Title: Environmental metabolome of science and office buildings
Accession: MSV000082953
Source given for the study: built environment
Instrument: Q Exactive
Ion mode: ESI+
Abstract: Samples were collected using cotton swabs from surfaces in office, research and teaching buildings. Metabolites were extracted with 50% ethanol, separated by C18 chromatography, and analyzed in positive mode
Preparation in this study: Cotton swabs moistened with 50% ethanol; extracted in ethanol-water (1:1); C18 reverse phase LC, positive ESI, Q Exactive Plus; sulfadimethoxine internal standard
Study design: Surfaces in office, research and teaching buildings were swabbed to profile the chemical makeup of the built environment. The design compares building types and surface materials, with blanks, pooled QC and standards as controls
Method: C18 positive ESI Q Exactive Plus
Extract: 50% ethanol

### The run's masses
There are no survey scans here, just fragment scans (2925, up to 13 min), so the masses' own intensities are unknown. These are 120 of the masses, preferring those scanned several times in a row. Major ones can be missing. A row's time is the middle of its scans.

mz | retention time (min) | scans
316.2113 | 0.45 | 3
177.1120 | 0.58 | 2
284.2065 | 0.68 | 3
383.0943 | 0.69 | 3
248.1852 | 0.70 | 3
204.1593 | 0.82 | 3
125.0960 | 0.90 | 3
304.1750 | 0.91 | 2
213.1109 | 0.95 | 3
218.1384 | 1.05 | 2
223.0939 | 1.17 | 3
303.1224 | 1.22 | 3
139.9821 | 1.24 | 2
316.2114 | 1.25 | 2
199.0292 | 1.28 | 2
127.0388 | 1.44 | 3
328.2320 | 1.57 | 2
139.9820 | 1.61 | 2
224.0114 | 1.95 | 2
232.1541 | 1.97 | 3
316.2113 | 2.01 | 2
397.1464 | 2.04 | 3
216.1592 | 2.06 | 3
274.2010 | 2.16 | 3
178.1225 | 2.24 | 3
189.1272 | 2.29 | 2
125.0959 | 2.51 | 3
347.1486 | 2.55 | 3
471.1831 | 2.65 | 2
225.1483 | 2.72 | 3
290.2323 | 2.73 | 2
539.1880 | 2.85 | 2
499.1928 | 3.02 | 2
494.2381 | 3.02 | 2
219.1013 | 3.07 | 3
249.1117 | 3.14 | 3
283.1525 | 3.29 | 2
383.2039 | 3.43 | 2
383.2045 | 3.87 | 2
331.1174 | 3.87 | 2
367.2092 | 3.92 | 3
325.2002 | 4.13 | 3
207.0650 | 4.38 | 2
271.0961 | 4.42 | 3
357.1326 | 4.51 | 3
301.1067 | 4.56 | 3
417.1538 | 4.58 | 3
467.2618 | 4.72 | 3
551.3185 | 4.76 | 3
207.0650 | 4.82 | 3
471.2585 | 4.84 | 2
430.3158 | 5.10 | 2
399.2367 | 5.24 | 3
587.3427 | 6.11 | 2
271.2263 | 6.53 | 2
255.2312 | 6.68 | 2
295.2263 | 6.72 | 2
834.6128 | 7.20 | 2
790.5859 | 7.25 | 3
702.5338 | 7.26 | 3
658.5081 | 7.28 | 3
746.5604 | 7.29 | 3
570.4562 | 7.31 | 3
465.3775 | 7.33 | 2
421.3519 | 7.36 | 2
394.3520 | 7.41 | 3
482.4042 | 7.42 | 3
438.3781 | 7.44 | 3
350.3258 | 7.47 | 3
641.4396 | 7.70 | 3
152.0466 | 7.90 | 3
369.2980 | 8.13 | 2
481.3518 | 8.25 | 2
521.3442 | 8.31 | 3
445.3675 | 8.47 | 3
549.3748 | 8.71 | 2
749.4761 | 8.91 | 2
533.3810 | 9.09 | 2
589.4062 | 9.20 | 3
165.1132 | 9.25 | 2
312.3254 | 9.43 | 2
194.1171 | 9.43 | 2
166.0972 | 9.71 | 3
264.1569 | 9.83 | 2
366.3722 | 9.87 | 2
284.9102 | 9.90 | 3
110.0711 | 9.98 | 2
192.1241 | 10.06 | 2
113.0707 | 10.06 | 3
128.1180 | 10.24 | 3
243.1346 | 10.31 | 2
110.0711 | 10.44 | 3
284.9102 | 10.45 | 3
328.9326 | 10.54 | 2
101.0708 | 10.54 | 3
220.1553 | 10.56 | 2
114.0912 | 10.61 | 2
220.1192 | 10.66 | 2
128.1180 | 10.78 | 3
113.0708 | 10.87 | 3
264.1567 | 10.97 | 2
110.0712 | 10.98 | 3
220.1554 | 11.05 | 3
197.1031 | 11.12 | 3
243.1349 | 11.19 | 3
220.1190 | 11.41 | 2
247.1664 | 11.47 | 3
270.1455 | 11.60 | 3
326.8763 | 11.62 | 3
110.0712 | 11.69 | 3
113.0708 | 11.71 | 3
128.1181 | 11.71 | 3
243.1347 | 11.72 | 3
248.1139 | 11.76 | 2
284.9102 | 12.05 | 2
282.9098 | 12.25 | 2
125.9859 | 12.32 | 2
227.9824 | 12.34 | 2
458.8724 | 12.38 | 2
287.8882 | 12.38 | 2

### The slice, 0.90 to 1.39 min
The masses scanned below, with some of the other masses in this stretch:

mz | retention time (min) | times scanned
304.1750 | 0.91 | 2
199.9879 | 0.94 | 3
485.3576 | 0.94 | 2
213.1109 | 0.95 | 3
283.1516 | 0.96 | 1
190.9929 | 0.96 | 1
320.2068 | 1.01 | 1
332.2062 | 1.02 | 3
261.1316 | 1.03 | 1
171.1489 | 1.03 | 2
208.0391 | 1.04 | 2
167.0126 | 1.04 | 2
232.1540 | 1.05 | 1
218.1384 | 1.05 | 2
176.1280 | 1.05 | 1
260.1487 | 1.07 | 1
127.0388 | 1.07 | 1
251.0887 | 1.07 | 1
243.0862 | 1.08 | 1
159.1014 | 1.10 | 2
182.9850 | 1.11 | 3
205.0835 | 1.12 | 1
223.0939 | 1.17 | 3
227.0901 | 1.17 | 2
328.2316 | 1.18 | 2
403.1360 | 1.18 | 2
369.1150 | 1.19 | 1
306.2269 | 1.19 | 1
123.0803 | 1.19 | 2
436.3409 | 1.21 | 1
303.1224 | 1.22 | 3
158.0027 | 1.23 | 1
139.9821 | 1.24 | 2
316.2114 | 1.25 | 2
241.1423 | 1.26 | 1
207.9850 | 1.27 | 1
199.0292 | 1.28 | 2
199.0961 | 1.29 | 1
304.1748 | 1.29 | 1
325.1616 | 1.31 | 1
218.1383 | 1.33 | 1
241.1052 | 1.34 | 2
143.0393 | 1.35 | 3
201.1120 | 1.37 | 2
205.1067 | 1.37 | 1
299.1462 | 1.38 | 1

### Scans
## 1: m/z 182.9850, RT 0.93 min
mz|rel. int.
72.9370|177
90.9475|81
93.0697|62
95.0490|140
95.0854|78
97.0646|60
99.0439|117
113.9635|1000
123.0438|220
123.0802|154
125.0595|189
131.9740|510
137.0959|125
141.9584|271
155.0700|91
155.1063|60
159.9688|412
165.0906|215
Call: Reads as iron adduct ion (FeC5H7N2O2+). A better scan would help confirm this. (p = 0.92)

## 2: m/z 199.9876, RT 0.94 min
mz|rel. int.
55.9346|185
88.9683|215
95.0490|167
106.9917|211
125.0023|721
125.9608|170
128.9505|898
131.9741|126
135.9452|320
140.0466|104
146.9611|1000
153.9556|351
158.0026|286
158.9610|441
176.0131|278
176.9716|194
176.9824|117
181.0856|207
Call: Reads as iron adduct ion (FeC5H8N2O3+). (p = 0.95)

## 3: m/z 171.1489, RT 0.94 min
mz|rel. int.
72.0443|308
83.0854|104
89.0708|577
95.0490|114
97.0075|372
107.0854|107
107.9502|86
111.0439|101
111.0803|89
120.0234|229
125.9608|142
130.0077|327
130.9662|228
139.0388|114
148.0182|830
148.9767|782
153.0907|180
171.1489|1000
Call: Ion formula probably C9H19N2O+. A better scan would help confirm this. Some main peaks are unassigned, so the spectrum may be mixed.

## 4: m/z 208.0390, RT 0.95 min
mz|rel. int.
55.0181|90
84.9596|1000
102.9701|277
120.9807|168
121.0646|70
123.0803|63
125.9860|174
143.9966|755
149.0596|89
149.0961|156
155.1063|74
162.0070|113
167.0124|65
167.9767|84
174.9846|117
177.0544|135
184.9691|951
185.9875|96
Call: Fragments with one fitting formula: 55.0181 C3H3O+.

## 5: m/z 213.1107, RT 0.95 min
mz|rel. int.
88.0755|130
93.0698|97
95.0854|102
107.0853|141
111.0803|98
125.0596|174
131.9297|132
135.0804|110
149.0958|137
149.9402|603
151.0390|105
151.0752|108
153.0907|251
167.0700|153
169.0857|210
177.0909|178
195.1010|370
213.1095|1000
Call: Precursor loses H2O to 195.1010, C2H6O to 167.0700, C2H4O2 to 153.0907, CH2O2 + H2O to 149.0958. Fragments with one fitting formula: 151.0752 C9H11O2+, 149.0958 C10H13O+, 135.0804 C9H11O+, 125.0596 C7H9O2+, 111.0803 C7H11O+, 107.0853 C8H11+, 95.0854 C7H11+, 93.0698 C7H9+, 88.0755 C4H10NO+.

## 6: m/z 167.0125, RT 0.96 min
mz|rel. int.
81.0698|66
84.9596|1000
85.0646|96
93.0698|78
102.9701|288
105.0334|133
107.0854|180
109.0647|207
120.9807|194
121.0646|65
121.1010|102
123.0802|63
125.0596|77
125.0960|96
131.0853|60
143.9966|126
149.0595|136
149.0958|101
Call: Reads as calcium adduct ion (CaC5H7N2O2+). (p = 0.54)

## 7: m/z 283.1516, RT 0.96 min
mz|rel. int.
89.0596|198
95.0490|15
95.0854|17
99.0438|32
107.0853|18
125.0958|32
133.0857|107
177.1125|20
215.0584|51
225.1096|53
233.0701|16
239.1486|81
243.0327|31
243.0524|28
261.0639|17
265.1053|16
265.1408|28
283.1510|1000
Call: Ion formula probably C13H24NaO5+. (p = 0.59).
Peak assignments:
  89.0596 C4H9O2+
  95.0490 C6H7O+
  95.0854 C7H11+
  99.0438 C5H7O2+
  107.0853 C8H11+
  133.0857 C6H13O3+
  177.1125 C8H17O4+
  225.1096 C10H18NaO4+ loss of C3H6O
  265.1408 C13H22NaO4+ loss of H2O
  283.1510 precursor

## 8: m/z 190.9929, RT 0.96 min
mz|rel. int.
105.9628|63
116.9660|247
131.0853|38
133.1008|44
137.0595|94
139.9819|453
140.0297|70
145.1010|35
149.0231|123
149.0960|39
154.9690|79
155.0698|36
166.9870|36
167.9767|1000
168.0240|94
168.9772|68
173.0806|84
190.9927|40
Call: Likely inorganic or metal-containing ion. (p = 0.80)

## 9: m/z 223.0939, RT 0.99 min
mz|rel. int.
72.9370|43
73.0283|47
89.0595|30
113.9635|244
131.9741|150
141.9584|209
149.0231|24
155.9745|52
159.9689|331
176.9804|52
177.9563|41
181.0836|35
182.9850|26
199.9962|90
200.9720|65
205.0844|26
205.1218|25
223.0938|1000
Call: Ion formula probably C10H16NaO4+. Another ion of the same compound would help confirm this.

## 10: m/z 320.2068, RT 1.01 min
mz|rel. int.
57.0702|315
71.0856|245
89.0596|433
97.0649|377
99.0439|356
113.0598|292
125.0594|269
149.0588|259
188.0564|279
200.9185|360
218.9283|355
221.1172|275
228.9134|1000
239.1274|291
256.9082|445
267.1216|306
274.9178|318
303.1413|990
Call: Ion formula probably C15H30NO6+. A better scan would help confirm this.

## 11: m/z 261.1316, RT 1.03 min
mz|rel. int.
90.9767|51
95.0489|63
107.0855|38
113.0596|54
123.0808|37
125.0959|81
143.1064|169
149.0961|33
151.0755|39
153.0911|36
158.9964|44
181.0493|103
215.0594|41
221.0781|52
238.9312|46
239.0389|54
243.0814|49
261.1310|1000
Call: Ion formula probably C10H22NaO6+. Another ion of the same compound would help confirm this.

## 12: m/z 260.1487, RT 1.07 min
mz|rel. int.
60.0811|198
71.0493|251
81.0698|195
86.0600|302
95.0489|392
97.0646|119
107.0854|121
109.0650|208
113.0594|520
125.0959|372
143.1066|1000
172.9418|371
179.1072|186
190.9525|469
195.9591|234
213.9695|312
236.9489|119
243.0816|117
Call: Ion formula probably C12H22NO5+. (p = 0.86).
Peak assignments:
  71.0493 C4H7O+
  81.0698 C6H9+
  95.0489 C6H7O+
  97.0646 C6H9O+
  107.0854 C8H11+
  109.0650 C7H9O+
  113.0594 C6H9O2+
  143.1066 C8H15O2+
  179.1072 C11H15O2+

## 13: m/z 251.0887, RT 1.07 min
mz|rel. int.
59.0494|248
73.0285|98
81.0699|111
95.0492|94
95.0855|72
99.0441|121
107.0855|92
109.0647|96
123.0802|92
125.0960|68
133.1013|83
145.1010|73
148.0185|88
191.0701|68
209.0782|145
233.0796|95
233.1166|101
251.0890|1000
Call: Composition C11H16NaO5+; not identified further. Another ion of the same compound would help confirm this. (p = 0.97).
Peak assignments:
  59.0494 C3H7O+
  73.0285 C3H5O2+
  81.0699 C6H9+
  95.0492 C6H7O+
  95.0855 C7H11+
  99.0441 C5H7O2+
  107.0855 C8H11+
  109.0647 C7H9O+
  123.0802 C8H11O+
  133.1013 C10H13+
  191.0701 C11H11O3+
  209.0782 C9H14NaO4+ loss of C2H2O
  251.0890 precursor

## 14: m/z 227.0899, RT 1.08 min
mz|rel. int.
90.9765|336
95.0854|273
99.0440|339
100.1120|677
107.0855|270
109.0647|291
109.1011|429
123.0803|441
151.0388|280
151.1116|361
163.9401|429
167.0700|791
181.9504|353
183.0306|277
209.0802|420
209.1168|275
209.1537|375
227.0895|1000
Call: Precursor loses H2O to 209.0802. Fragments with one fitting formula: 151.1116 C10H15O+, 123.0803 C8H11O+, 109.1011 C8H13+, 109.0647 C7H9O+, 107.0855 C8H11+, 99.0440 C5H7O2+, 95.0854 C7H11+.

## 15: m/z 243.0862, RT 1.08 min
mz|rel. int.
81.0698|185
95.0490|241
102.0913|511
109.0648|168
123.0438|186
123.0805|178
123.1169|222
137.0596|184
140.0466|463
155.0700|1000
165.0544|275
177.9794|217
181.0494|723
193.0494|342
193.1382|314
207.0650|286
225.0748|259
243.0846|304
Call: Tentatively 2,3-dihydroxy-1-(4-hydroxy-3,5-dimethoxyphenyl)propan-1-one, COc1cc(C(=O)C(O)CO)cc(OC)c1O (C11H14O6, [M+H]+). (p = 0.55).
Candidates for C11H14O6 [M+H]+, with the chance of each:
  0.55 2,3-dihydroxy-1-(4-hydroxy-3,5-dimethoxyphenyl)propan-1-one, COc1cc(C(=O)C(O)CO)cc(OC)c1O
  0.03 methyl 2-hydroxy-2-(4-hydroxy-3,5-dimethoxyphenyl)acetate, COC(=O)C(O)c1cc(OC)c(O)c(OC)c1
  0.42 other
Peak assignments:
  81.0698 C6H9+
  95.0490 C6H7O+
  109.0648 C7H9O+
  123.0438 C7H7O2+
  123.0805 C8H11O+
  137.0596 C8H9O2+
  140.0466 C7H8O3+•
  155.0700 C8H11O3+ loss of C3H4O3
  165.0544 C9H9O3+ loss of C2H6O3
  181.0494 C9H9O4+ loss of C2H6O2
  193.0494 C10H9O4+
  207.0650 C11H11O4+ loss of 2 H2O
  225.0748 C11H13O5+ loss of H2O
  243.0846 precursor

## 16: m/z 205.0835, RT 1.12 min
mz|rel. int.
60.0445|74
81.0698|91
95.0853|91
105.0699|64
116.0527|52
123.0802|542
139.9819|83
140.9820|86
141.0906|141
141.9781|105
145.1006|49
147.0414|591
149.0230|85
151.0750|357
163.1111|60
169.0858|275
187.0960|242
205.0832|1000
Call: Ion formula probably C10H14NaO3+. (p = 0.59).
Peak assignments:
  81.0698 C6H9+
  95.0853 C7H11+
  105.0699 C8H9+
  123.0802 C8H11O+ loss of C2H3NaO2
  141.0906 C8H13O2+ loss of C2HNaO
  147.0414 C7H8NaO2+ loss of C3H6O
  151.0750 C9H11O2+ loss of CH3NaO
  169.0858 C9H13O3+ loss of CHNa
  205.0832 precursor

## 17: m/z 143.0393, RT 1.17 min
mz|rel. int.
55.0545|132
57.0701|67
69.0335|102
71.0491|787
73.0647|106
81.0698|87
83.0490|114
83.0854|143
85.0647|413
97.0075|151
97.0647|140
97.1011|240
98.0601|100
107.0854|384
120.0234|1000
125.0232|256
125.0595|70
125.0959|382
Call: Fragments with one fitting formula: 98.0601 C5H8NO+, 97.0647 C6H9O+, 83.0490 C5H7O+, 81.0698 C6H9+, 71.0491 C4H7O+, 69.0335 C4H5O+, 55.0545 C4H7+.

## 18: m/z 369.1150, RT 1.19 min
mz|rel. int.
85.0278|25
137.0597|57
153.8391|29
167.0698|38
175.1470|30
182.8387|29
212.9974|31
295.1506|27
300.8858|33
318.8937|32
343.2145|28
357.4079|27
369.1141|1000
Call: Ion formula probably C15H22NaO9+. A better scan would help confirm this.

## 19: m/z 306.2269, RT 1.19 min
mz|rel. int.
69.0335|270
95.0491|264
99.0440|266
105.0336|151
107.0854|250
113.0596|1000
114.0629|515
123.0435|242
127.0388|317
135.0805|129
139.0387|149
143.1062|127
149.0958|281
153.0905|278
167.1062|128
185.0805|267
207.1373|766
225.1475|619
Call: Ion formula probably C15H32NO5+. The call may need more than this one scan. (p = 0.59).
Peak assignments:
  69.0335 C4H5O+
  95.0491 C6H7O+
  99.0440 C5H7O2+
  105.0336 C7H5O+
  107.0854 C8H11+
  113.0596 C6H9O2+
  123.0435 C7H7O2+
  127.0388 C6H7O3+
  135.0805 C9H11O+
  139.0387 C7H7O3+
  143.1062 C8H15O2+
  149.0958 C10H13O+
  153.0905 C9H13O2+
  167.1062 C10H15O2+
  207.1373 C13H19O2+
  225.1475 C13H21O3+

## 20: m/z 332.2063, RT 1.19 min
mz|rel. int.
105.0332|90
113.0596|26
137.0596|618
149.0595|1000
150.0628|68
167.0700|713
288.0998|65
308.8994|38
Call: Likely formula C16H26O6 ([M+NH4]+, ion C16H30NO6+). A better scan would help confirm this. (p = 0.72).
Peak assignments:
  105.0332 C7H5O+
  137.0596 C8H9O2+
  149.0595 C9H9O2+
  167.0700 C9H11O3+

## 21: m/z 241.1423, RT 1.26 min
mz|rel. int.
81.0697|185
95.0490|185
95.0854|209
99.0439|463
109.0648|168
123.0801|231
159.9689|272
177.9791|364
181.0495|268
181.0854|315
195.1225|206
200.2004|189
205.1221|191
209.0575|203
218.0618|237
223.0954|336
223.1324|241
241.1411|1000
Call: Precursor loses H2O to 223.1324, 2 H2O to 205.1221, C6H10O4 to 95.0854. Fragments with one fitting formula: 123.0801 C8H11O+, 109.0648 C7H9O+, 99.0439 C5H7O2+, 95.0854 C7H11+, 95.0490 C6H7O+, 81.0697 C6H9+.

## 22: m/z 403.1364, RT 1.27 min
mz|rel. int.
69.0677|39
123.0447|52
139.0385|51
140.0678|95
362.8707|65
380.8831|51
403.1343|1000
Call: Ion formula probably C19H24NaO8+. A better scan would help confirm this.

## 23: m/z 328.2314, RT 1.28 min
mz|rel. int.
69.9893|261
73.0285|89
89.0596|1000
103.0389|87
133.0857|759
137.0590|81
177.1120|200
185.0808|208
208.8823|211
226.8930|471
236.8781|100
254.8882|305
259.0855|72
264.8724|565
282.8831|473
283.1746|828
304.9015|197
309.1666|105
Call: Ion formula probably C14H34NO7+.

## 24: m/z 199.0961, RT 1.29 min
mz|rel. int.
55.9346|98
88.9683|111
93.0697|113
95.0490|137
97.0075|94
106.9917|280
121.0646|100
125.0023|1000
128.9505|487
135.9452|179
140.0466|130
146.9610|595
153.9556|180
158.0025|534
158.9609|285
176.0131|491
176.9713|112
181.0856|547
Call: Likely formula C10H14O4 ([M+H]+, ion C10H15O4+). Some main peaks are unassigned, so the spectrum may be mixed.

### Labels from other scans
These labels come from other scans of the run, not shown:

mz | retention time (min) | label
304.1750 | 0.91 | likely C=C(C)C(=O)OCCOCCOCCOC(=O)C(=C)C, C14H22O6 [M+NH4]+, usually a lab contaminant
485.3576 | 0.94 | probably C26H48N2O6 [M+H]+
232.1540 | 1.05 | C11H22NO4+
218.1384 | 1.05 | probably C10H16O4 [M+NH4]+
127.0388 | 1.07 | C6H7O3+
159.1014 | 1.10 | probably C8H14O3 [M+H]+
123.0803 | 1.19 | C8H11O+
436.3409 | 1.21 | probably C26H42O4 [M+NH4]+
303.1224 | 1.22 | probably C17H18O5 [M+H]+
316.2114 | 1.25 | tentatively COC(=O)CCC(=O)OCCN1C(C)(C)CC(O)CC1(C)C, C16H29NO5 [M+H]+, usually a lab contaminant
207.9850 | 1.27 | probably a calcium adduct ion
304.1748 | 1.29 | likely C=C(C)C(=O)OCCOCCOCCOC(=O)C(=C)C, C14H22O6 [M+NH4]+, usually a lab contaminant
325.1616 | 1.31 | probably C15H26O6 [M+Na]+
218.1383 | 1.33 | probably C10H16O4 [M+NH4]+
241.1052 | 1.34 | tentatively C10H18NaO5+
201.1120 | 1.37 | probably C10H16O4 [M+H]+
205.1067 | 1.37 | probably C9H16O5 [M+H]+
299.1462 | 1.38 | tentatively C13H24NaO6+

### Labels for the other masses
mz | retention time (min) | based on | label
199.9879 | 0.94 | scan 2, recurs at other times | probably an iron adduct ion (perhaps background, or a peak's tail)
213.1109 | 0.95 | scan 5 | unassigned
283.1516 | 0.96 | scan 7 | tentatively C13H24NaO5+
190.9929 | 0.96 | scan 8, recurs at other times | probably an inorganic or metal-containing ion (perhaps background, or a peak's tail)
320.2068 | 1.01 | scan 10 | tentatively C15H30NO6+
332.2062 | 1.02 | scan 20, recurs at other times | probably C16H26O6 [M+NH4]+ (perhaps background, or a peak's tail)
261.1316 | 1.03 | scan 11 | tentatively C10H22NaO6+
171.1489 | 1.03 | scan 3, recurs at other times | tentatively C9H19N2O+ (the spectrum may be mixed) (perhaps background, or a peak's tail)
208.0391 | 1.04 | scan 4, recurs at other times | unassigned (perhaps background, or a peak's tail)
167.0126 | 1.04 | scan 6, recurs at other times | probably a calcium adduct ion (perhaps background, or a peak's tail)
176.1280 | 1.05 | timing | probably [M+NH4]+ of the molecule that gives 159.1014 (C8H14O3)
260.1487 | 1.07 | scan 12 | tentatively C12H22NO5+
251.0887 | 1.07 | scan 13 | probably C11H16NaO5+
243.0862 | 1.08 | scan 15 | tentatively 2,3-dihydroxy-1-(4-hydroxy-3,5-dimethoxyphenyl)propan-1-one, C11H14O6 [M+H]+
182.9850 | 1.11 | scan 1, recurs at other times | probably an iron adduct ion (perhaps background, or a peak's tail)
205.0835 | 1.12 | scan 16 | tentatively C10H14NaO3+
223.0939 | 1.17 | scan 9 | tentatively C10H16NaO4+
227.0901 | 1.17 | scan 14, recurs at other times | unassigned (perhaps background, or a peak's tail)
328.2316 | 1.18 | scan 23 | tentatively C14H34NO7+
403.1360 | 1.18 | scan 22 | tentatively C19H24NaO8+
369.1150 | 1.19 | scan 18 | tentatively C15H22NaO9+
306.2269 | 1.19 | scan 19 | tentatively C15H32NO5+
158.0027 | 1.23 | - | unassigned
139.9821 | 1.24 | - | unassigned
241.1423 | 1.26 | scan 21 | unassigned
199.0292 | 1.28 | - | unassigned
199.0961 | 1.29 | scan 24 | probably C10H14O4 [M+H]+ (the spectrum may be mixed)
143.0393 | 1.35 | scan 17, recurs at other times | unassigned (perhaps background, or a peak's tail)

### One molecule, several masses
- At 1.10 min, 2 masses probably come from one molecule, C8H14O3: 159.1014 [M+H]+ and 176.1280 [M+NH4]+.